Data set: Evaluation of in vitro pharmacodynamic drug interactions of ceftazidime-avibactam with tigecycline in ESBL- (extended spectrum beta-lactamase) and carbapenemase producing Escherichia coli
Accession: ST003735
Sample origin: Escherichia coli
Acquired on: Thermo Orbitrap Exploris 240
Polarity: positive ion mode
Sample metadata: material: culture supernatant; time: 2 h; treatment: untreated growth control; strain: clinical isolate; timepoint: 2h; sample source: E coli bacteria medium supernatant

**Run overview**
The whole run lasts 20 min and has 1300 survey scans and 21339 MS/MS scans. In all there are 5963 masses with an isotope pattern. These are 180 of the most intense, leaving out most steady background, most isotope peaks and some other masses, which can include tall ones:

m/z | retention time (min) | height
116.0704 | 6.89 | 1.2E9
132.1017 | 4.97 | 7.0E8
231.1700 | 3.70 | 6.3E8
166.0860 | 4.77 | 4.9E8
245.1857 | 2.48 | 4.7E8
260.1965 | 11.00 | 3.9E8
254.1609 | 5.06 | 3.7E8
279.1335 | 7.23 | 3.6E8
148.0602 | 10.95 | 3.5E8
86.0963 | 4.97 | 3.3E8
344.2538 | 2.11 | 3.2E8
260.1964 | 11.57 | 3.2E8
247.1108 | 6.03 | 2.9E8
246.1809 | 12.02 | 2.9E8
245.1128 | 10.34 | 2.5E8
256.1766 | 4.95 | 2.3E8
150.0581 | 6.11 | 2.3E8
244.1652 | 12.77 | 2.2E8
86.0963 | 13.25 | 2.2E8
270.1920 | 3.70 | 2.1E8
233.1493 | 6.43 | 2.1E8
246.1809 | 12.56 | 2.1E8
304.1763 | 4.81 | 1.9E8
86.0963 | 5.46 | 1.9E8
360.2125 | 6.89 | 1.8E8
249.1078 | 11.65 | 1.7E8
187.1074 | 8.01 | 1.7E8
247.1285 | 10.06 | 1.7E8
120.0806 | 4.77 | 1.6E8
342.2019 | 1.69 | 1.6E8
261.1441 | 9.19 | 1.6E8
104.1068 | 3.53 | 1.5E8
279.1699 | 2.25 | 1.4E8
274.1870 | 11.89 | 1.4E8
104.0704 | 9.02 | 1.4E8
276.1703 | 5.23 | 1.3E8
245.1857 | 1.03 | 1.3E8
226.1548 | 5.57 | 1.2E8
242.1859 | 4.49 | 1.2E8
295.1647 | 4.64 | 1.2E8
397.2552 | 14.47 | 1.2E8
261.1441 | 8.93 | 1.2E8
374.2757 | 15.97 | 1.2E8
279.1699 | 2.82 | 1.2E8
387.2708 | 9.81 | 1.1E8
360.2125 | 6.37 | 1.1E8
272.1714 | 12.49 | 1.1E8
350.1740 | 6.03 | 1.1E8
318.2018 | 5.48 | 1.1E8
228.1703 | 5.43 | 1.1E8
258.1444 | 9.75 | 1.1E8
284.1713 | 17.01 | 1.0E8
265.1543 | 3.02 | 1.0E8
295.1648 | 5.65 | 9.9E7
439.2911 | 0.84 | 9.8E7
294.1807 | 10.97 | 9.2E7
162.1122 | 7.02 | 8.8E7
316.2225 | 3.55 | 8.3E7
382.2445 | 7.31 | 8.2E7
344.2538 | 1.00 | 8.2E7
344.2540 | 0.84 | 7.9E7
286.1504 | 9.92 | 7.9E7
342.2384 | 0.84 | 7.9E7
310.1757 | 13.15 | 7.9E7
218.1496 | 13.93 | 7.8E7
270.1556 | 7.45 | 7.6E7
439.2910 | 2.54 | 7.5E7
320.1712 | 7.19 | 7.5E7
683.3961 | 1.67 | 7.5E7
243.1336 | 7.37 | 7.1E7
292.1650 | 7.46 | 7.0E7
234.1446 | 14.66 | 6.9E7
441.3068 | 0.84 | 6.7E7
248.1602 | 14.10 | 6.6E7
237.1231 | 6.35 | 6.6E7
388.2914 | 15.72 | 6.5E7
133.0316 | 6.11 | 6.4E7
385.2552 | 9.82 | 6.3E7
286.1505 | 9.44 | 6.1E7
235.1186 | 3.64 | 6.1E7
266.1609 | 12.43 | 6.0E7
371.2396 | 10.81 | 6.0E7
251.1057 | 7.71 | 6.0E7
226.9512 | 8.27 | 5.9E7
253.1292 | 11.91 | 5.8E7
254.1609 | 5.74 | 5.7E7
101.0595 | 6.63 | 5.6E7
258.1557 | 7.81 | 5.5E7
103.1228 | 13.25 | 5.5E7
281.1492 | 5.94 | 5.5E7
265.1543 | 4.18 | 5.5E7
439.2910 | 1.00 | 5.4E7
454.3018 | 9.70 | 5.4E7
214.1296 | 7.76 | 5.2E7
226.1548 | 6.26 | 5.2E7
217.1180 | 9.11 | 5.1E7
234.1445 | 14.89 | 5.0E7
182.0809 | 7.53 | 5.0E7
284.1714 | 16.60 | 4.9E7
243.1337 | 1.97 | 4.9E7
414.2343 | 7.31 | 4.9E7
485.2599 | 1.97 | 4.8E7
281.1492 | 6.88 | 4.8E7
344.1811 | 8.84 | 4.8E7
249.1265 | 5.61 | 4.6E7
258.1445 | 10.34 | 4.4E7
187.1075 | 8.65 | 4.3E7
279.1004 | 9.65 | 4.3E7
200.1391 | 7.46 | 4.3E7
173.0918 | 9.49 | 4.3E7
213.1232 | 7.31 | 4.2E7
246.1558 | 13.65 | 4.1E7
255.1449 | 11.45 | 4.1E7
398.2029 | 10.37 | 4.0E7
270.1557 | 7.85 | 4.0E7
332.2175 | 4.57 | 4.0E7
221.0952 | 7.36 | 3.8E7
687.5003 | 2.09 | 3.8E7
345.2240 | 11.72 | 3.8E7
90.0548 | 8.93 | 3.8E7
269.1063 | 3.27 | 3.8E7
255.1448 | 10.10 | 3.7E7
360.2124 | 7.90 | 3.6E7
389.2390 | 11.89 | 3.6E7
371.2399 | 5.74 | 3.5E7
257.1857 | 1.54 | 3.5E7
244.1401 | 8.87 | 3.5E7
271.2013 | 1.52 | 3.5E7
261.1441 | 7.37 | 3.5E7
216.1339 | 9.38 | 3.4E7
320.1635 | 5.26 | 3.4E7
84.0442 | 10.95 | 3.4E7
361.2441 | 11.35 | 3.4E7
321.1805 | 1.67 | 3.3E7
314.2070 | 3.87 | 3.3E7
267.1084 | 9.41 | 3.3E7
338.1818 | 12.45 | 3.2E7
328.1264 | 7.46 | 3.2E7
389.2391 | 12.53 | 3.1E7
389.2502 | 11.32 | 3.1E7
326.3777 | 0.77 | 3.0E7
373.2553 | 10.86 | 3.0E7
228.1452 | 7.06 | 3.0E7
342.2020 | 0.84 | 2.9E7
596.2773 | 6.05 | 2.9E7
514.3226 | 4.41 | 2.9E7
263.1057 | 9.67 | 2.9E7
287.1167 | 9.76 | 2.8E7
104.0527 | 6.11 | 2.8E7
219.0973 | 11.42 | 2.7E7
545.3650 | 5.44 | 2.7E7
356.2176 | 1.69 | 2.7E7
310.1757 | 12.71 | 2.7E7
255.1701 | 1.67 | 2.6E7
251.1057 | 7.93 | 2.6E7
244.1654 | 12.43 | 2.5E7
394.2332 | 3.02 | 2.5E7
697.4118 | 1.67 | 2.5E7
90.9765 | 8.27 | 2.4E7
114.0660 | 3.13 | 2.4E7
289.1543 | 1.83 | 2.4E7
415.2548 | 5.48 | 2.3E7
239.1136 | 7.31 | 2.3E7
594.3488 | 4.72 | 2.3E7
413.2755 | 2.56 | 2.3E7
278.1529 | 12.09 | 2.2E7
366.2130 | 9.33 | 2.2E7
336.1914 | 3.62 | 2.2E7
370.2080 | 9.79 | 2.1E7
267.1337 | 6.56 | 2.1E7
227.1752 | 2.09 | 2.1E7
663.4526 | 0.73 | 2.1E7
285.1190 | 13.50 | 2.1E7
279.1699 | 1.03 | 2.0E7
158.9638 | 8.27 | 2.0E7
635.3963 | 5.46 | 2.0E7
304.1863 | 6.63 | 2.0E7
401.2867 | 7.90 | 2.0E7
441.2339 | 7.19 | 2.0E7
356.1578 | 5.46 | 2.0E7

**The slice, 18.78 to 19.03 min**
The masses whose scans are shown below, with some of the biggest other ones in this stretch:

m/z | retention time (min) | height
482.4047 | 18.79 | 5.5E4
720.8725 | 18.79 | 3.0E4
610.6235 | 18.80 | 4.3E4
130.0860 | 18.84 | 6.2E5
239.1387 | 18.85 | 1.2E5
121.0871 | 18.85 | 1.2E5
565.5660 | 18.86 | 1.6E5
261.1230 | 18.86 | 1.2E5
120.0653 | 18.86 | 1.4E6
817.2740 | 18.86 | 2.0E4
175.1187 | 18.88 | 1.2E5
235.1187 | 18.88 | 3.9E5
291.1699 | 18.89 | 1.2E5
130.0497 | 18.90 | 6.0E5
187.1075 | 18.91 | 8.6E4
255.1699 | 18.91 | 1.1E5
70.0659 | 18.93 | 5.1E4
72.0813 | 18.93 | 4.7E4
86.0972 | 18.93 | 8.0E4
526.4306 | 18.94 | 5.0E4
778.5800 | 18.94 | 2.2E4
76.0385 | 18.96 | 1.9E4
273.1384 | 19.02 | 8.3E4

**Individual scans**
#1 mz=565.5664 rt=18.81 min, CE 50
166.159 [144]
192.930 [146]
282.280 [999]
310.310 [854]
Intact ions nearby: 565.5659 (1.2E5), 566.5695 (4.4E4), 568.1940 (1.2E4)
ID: The ion is C36H73N2O2+.
Ranked candidates for C36H72N2O2 [M+H]+: N-[2-(hexadecanoylamino)ethyl]octadecanamide, CCCCCCCCCCCCCCCCCC(=O)NCCNC(=O)CCCCCCCCCCCCCCC 28% | N-[4-(hexadecanoylamino)butyl]hexadecanamide, CCCCCCCCCCCCCCCC(=O)NCCCCNC(=O)CCCCCCCCCCCCCCC 4% | not listed 68%
Peak formulas, by exact mass: 310.310 C20H40NO+ | 282.280 C18H36NO+ | 166.159 C11H20N+

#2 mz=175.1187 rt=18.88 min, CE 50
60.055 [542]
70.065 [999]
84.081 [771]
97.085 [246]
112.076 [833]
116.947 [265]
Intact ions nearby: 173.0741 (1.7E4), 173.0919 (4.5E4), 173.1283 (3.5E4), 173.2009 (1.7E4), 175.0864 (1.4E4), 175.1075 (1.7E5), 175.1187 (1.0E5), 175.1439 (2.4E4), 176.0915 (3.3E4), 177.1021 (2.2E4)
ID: Likely Arginine, NC(N)=NCCCC(N)C(=O)O (C6H14N4O2, [M+H]+). Class: Carboxylic acids and derivatives. The spectrum may be mixed.
Ranked candidates for C6H14N4O2 [M+H]+: Arginine, NC(N)=NCCCC(N)C(=O)O 73% | not listed 27%
Peak formulas, by exact mass: 84.081 C5H10N+ (loss of CH5N3O2) | 70.065 C4H8N+ (loss of C2H7N3O2)

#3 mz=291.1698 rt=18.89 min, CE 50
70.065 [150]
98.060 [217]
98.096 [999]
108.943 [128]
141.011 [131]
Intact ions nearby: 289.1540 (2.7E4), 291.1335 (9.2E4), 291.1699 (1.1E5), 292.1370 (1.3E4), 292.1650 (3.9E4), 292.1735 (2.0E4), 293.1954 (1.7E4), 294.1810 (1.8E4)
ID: [M+H]+ of C16H22N2O3; a weak lead is ethyl piperidinoacetylaminobenzoate, CCOC(=O)c1ccc(NC(=O)CN2CCCCC2)cc1 or something close to it.
Ranked candidates for C16H22N2O3 [M+H]+: ethyl piperidinoacetylaminobenzoate, CCOC(=O)c1ccc(NC(=O)CN2CCCCC2)cc1 41% | CN1CCCCC1C(=O)NC(Cc1ccccc1)C(=O)O 5% | not listed 54%
Peak formulas, by exact mass: 98.096 C6H12N+ (loss of C10H11NO3) | 98.060 C5H8NO+ (loss of C11H15NO2) | 70.065 C4H8N+

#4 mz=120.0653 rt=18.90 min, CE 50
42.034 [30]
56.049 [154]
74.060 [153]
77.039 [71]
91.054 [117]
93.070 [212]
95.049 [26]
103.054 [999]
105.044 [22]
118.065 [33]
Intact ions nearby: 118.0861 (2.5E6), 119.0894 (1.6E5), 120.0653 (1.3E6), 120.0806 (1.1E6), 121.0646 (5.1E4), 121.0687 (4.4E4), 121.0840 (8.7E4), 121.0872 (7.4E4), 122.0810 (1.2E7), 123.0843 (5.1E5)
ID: The ion is C4H10NO3+.

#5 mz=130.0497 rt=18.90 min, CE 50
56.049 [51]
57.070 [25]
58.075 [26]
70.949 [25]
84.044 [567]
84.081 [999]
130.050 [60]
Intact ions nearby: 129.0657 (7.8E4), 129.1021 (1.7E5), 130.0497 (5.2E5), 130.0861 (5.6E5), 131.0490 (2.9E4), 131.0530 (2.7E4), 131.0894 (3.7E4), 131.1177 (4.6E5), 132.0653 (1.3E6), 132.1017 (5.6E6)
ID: The ion is C5H8NO3+. Much of the strong signal is not assigned to this ion. The spectrum may be mixed.

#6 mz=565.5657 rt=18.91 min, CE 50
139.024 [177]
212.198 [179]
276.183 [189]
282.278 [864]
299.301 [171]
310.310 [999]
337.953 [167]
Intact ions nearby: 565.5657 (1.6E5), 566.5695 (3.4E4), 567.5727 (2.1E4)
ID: Likely formula C36H72N2O2 ([M+H]+, ion C36H73N2O2+).

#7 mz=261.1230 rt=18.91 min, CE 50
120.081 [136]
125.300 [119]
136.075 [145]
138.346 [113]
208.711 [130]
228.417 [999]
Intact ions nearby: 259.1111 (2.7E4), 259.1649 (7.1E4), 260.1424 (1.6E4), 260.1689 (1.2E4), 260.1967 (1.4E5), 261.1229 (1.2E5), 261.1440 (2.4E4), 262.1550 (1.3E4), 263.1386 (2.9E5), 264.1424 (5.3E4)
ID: The ion is C14H17N2O3+. Much of the strong signal is not assigned to this ion.

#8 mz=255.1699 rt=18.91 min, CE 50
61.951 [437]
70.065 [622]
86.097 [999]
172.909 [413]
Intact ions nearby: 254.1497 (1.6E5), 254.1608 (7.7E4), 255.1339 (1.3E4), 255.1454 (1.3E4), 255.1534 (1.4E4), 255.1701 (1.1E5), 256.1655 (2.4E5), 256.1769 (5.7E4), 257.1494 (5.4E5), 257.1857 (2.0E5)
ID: Best ion formula, uncertain: C13H23N2O3+.
Peak formulas, by exact mass: 86.097 C5H12N+ (loss of C8H11NO3) | 70.065 C4H8N+ (loss of C9H15NO3)

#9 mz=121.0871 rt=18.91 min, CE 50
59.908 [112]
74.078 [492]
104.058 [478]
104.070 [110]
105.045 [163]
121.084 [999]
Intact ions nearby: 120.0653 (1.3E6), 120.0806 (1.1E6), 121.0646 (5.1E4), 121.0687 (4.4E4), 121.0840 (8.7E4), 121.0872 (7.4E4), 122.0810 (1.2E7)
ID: Formula: undetermined. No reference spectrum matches. The spectrum may be mixed.

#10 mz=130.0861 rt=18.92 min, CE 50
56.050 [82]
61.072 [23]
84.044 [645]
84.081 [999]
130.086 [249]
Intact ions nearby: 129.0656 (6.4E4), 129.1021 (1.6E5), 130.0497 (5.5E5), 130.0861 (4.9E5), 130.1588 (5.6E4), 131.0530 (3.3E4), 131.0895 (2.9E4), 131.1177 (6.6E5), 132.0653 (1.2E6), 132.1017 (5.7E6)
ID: Tentatively Pipecolic acid, O=C(O)C1CCCCN1 (C6H11NO2, [M+H]+). Class: Carboxylic acids and derivatives. The spectrum may be mixed.
Ranked candidates for C6H11NO2 [M+H]+: Pipecolic acid, O=C(O)C1CCCCN1 70% | not listed 30%
Peak formulas, by exact mass: 130.086 C6H12NO2+ precursor | 84.081 C5H10N+ (loss of CH2O2) | 84.044 C4H6NO+ (loss of C2H6O) | 56.050 C3H6N+ (loss of C3H6O2)

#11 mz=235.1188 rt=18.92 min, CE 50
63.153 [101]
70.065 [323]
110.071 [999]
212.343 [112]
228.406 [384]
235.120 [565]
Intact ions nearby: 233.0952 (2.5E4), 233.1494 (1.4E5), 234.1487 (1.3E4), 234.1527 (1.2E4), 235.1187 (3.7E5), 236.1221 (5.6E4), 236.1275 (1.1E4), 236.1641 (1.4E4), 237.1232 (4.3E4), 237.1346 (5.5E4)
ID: Likely Cyclo(his-pro), O=C1C(Cc2cnc[nH]2)N=C(O)C2CCCN12 (C11H14N4O2, [M+H]+). Class: Carboxylic acids and derivatives.
Ranked candidates: Cyclo(his-pro), O=C1C(Cc2cnc[nH]2)N=C(O)C2CCCN12 as [M+H]+ 88% | Pro-His, O=C(O)C(Cc1cnc[nH]1)NC(=O)C1CCCN1 as [M+H-H2O]+ 5% | not listed 7%
Peak formulas, by exact mass: 235.120 C11H15N4O2+ precursor | 110.071 C5H8N3+ histidine immonium | 70.065 C4H8N+ pyrrolinium (proline/pyrrolidine immonium)

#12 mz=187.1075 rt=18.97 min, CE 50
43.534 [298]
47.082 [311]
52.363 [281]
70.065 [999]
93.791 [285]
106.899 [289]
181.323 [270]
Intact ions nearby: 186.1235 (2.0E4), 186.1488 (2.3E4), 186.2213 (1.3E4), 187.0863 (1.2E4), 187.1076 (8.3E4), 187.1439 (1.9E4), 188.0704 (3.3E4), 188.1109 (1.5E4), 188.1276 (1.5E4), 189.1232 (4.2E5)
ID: The ion is C8H15N2O3+. A better scan would help confirm this. Much of the strong signal is not assigned to this ion.

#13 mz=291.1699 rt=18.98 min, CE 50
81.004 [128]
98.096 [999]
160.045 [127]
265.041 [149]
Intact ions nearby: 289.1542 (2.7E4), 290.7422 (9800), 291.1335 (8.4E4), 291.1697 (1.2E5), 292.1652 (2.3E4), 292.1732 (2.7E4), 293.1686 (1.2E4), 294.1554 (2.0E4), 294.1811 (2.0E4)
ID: Likely formula C16H22N2O3 ([M+H]+, ion C16H23N2O3+).
Ranked candidates for C16H22N2O3 [M+H]+: ethyl piperidinoacetylaminobenzoate, CCOC(=O)c1ccc(NC(=O)CN2CCCCC2)cc1 43% | not listed 57%
Peak formulas, by exact mass: 98.096 C6H12N+ (loss of C10H11NO3)

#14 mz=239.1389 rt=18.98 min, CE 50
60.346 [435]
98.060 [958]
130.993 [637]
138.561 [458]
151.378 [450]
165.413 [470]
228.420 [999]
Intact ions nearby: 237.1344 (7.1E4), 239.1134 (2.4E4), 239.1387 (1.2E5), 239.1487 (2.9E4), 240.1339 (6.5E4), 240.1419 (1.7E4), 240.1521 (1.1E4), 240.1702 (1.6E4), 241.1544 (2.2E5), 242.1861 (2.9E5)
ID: The ion is C12H19N2O3+. A better scan would help confirm this. Much of the strong signal is not assigned to this ion.

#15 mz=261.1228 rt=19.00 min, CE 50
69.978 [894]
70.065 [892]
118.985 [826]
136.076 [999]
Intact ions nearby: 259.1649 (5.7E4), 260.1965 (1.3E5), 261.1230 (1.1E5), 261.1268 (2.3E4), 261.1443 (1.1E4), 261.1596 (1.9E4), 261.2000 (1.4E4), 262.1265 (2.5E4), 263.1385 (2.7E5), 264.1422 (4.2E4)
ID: [M+H]+ of C14H16N2O3; a weak lead is cyclo(tyrosyl-prolyl), O=C1NC(Cc2ccc(O)cc2)C(=O)N2CCCC12 or something close to it.
Ranked candidates for C14H16N2O3 [M+H]+: cyclo(tyrosyl-prolyl), O=C1NC(Cc2ccc(O)cc2)C(=O)N2CCCC12 43% | not listed 57%
Peak formulas, by exact mass: 136.076 C8H10NO+ (loss of C6H7NO2) | 70.065 C4H8N+ (loss of C10H9NO3)

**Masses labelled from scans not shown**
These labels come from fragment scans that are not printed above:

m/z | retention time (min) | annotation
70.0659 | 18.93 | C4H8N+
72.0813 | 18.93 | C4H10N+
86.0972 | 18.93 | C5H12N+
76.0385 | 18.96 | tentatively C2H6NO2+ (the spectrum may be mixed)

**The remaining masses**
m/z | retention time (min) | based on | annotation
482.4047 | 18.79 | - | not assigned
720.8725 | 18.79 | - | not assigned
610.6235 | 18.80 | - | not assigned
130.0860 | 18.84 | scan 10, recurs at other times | tentatively Pipecolic acid, C6H11NO2 [M+H]+ (the spectrum may be mixed) (perhaps background, or a peak's tail)
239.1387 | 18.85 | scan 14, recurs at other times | probably C12H19N2O3+ (the spectrum may be mixed) (perhaps background, or a peak's tail)
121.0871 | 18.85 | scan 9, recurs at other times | not assigned (perhaps background, or a peak's tail)
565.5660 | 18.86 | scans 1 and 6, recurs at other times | probably C36H72N2O2 [M+H]+ (perhaps background, or a peak's tail)
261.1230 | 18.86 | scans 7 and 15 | tentatively cyclo(tyrosyl-prolyl) or an isomer, C14H16N2O3 [M+H]+
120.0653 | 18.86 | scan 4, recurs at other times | probably C4H10NO3+ (perhaps background, or a peak's tail)
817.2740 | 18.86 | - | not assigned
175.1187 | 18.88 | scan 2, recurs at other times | likely Arginine, C6H14N4O2 [M+H]+ (the spectrum may be mixed) (perhaps background, or a peak's tail)
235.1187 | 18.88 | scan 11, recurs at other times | likely Cyclo(his-pro), C11H14N4O2 [M+H]+ (perhaps background, or a peak's tail)
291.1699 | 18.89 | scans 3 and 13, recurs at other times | tentatively ethyl piperidinoacetylaminobenzoate or an isomer, C16H22N2O3 [M+H]+ (perhaps background, or a peak's tail)
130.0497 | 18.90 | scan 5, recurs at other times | probably C5H8NO3+ (the spectrum may be mixed) (perhaps background, or a peak's tail)
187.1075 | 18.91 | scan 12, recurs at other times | probably C8H15N2O3+ (the spectrum may be mixed) (perhaps background, or a peak's tail)
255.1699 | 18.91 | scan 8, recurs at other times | tentatively C13H23N2O3+ (perhaps background, or a peak's tail)
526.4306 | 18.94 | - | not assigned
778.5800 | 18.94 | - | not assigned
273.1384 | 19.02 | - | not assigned